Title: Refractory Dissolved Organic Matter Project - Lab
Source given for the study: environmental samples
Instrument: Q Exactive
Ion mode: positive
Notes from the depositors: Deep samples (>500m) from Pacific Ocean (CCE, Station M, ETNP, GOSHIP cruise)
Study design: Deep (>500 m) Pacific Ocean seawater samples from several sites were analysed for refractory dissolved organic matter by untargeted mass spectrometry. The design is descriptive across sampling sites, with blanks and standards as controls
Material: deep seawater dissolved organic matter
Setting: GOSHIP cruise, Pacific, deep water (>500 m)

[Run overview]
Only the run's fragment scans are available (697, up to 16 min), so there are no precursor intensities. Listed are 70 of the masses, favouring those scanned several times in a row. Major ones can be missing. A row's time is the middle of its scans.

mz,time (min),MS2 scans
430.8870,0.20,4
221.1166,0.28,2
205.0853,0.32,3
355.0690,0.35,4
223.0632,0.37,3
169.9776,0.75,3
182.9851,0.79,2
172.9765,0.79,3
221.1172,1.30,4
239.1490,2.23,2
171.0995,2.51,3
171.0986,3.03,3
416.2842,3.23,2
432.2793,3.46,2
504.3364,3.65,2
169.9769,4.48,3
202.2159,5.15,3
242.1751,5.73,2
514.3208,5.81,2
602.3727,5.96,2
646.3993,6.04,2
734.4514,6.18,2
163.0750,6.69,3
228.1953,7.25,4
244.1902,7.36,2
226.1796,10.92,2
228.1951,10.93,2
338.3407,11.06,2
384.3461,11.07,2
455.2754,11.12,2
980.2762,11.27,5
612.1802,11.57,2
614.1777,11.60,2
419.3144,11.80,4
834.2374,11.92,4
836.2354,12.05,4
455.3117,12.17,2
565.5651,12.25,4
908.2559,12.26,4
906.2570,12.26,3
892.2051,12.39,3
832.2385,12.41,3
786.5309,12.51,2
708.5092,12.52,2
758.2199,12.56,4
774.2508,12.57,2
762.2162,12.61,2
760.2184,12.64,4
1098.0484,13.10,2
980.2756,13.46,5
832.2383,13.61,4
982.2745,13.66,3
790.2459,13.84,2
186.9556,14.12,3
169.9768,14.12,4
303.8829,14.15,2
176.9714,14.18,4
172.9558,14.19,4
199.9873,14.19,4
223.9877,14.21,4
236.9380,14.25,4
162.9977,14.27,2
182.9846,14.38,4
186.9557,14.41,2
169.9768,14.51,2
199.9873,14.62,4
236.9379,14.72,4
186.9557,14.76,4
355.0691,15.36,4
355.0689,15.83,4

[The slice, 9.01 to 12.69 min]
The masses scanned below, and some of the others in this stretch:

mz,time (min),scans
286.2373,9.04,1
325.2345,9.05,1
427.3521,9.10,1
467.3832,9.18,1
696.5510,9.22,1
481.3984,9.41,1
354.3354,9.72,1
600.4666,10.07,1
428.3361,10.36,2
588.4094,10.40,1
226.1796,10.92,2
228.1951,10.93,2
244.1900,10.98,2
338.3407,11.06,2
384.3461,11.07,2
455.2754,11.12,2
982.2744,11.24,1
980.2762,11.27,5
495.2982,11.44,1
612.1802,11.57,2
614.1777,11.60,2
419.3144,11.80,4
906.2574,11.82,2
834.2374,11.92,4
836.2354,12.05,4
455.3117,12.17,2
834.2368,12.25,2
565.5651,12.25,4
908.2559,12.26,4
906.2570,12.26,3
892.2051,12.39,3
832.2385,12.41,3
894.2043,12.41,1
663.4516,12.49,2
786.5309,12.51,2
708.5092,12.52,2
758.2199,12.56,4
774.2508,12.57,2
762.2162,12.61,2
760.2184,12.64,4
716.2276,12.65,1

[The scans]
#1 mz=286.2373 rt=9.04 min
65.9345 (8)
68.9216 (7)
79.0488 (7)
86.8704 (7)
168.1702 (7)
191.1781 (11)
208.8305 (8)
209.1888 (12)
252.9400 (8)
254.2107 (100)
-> Ion formula probably C16H32NO3+. This scan alone may not settle the call. Confidence 0.86.
Peak assignments:
- m/z 191.1781 C14H23+
- m/z 209.1888 C14H25O+ loss of C2H7NO2
- m/z 254.2107 C15H28NO2+ loss of CH4O

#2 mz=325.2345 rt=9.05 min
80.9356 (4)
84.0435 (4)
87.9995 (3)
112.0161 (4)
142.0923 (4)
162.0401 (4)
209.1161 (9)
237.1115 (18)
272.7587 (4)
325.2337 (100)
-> Low-mass fragments fit 84.0435 C4H6NO+. Often a marker: 84.0435 (glutamate or glutamine fragment); isomers are possible.

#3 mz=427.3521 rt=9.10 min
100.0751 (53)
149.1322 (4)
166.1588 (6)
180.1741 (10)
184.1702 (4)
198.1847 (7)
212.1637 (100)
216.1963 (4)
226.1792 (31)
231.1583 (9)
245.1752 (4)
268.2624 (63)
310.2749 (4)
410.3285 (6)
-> Ion formula probably C24H47N2O4+. Confidence 0.81.
Peak assignments:
- m/z 100.0751 C5H10NO+
- m/z 166.1588 C11H20N+
- m/z 180.1741 C12H22N+
- m/z 198.1847 C12H24NO+
- m/z 212.1637 C12H22NO2+
- m/z 226.1792 C13H24NO2+
- m/z 231.1583 C12H23O4+
- m/z 268.2624 C17H34NO+

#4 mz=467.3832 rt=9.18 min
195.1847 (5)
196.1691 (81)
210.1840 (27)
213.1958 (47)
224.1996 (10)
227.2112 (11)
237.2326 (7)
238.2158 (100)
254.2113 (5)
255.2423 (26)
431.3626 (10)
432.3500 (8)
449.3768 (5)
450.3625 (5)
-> Composition C27H51N2O4+; not identified further. Confidence 0.94.
Peak assignments:
- m/z 195.1847 C12H23N2+
- m/z 196.1691 C12H22NO+
- m/z 210.1840 C13H24NO+
- m/z 213.1958 C12H25N2O+
- m/z 224.1996 C14H26NO+
- m/z 227.2112 C13H27N2O+
- m/z 238.2158 C15H28NO+
- m/z 255.2423 C15H31N2O+
- m/z 431.3626 C27H47N2O2+ loss of 2 H2O

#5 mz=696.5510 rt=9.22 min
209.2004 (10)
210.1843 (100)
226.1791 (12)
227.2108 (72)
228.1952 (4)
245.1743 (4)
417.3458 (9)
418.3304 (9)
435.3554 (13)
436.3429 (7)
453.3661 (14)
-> Ranked ion formulas (unconfirmed): C39H74N3O7+ 0.11.

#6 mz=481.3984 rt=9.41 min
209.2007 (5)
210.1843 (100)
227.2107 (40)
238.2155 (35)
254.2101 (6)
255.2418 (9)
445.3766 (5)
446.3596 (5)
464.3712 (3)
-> Composition C28H53N2O4+; not identified further. Confidence 0.99.
Peak assignments:
- m/z 209.2007 C13H25N2+
- m/z 210.1843 C13H24NO+
- m/z 227.2107 C13H27N2O+
- m/z 238.2155 C15H28NO+
- m/z 254.2101 C15H28NO2+
- m/z 255.2418 C15H31N2O+
- m/z 445.3766 C28H49N2O2+ loss of 2 H2O
- m/z 446.3596 C28H48NO3+ loss of H2O + NH3

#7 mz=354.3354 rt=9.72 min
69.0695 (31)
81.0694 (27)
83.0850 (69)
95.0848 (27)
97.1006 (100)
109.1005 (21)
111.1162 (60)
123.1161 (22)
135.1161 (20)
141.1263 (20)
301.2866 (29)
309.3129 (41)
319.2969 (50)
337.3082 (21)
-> Composition C22H44NO2+; not identified further. Confidence 0.96.
Peak assignments:
- m/z 69.0695 C5H9+
- m/z 81.0694 C6H9+
- m/z 83.0850 C6H11+
- m/z 95.0848 C7H11+
- m/z 97.1006 C7H13+
- m/z 109.1005 C8H13+
- m/z 111.1162 C8H15+
- m/z 123.1161 C9H15+
- m/z 135.1161 C10H15+
- m/z 141.1263 C9H17O+
- m/z 301.2866 C22H37+ loss of 2 H2O + NH3
- m/z 309.3129 C21H41O+ loss of CH3NO
- m/z 319.2969 C22H39O+ loss of H2O + NH3
- m/z 337.3082 C22H41O2+ loss of NH3

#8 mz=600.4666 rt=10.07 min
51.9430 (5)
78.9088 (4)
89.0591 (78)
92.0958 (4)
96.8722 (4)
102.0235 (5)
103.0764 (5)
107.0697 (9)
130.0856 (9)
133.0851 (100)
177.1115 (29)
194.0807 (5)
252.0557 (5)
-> [M+NH4]+ of C30H62O10; a weak lead is Polidocanol, CCCCCCCCCCCCOCCOCCOCCOCCOCCOCCOCCOCCOCCO or something close to it. Confidence 0.67. Class: Organooxygen compounds.
Peak assignments:
- m/z 89.0591 C4H9O2+
- m/z 107.0697 C4H11O3+
- m/z 133.0851 C6H13O3+
- m/z 177.1115 C8H17O4+
- m/z 194.0807 C10H12NO3+

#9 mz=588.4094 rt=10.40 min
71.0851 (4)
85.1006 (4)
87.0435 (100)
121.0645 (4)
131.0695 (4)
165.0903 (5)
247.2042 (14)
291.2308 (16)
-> [M+NH4]+ of C31H54O9; best candidate, uncertain: CCCCCCCCCc1ccc(OCCOCCOCCOCCOCCOCCOCCOC(C)=O)cc1. Confidence 0.63. Class: Phenol ethers.
Structure candidates for C31H54O9 [M+NH4]+, most likely first:
- CCCCCCCCCc1ccc(OCCOCCOCCOCCOCCOCCOCCOC(C)=O)cc1, p=63%
- CCCCCCCCCc1ccc(OCCOCCOCCOCCOCCOCCOCCOCC=O)cc1, p=4%
- CCCCCCCCCc1ccc(OCCOCCOCCOCCOCCOCCOCCCC(=O)O)cc1, p=4%
- not listed, p=29%
Peak assignments:
- m/z 71.0851 C5H11+
- m/z 85.1006 C6H13+
- m/z 87.0435 C4H7O2+
- m/z 121.0645 C8H9O+
- m/z 131.0695 C6H11O3+
- m/z 165.0903 C10H13O2+
- m/z 247.2042 C17H27O+
- m/z 291.2308 C19H31O2+

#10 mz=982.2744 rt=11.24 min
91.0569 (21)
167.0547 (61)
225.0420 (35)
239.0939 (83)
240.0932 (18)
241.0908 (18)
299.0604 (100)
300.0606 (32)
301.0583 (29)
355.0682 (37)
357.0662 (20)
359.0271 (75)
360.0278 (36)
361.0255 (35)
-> Reads as siloxane background ion. Confidence 0.95.

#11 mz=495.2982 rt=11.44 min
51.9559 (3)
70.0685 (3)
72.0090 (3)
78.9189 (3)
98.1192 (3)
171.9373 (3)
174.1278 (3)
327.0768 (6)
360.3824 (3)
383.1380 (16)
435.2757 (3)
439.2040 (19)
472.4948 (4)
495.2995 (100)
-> Ion formula probably C29H45NaO3P+. Another ion of the same compound would help confirm this.

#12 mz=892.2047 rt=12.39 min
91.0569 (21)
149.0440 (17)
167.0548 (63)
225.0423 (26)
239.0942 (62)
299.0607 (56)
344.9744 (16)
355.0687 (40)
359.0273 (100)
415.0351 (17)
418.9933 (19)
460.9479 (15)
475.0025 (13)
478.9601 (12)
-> Reads as siloxane background ion. Confidence 0.95.

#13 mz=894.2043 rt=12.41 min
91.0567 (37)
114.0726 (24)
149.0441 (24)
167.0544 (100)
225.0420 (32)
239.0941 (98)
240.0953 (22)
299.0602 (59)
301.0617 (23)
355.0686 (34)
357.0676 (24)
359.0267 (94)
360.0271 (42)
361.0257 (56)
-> Reads as siloxane background ion. Confidence 0.95.

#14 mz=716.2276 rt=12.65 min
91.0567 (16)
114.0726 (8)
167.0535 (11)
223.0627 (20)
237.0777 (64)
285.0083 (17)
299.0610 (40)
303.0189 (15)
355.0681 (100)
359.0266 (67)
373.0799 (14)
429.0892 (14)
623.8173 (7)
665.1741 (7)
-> Reads as siloxane background ion. Confidence 0.95.

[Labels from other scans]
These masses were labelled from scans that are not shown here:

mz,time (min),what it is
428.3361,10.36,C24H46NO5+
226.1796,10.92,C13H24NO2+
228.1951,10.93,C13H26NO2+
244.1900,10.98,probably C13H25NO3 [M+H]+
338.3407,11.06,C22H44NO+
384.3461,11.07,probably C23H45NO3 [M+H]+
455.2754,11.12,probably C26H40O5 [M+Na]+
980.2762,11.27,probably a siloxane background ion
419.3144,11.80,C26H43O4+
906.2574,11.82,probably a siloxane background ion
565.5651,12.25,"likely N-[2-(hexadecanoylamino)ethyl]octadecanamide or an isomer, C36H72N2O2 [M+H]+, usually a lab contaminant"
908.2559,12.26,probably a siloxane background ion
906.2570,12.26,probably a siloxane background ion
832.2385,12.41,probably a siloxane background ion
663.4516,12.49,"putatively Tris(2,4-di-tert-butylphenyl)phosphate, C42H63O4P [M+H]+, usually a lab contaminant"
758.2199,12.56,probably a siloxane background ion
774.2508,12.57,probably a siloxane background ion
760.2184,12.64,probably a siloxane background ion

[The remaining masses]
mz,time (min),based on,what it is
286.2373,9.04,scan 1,tentatively C16H32NO3+
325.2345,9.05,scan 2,unknown
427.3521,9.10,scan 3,tentatively C24H47N2O4+
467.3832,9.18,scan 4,C27H51N2O4+
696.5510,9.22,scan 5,unknown
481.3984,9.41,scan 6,C28H53N2O4+
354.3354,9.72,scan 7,C22H44NO2+
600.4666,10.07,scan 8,"tentatively Polidocanol or an isomer, C30H62O10 [M+NH4]+, usually a lab contaminant"
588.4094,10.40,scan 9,"tentatively CCCCCCCCCc1ccc(OCCOCCOCCOCCOCCOCCOCCOC(C)=O)cc1, C31H54O9 [M+NH4]+, usually a lab contaminant"
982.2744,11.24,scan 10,probably a siloxane background ion
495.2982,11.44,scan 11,tentatively C29H45NaO3P+
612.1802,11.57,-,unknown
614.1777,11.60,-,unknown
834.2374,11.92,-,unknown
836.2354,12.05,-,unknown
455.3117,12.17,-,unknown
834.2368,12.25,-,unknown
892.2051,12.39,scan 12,probably a siloxane background ion
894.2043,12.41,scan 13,probably a siloxane background ion
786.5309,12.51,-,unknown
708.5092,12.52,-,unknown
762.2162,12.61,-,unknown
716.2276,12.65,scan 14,probably a siloxane background ion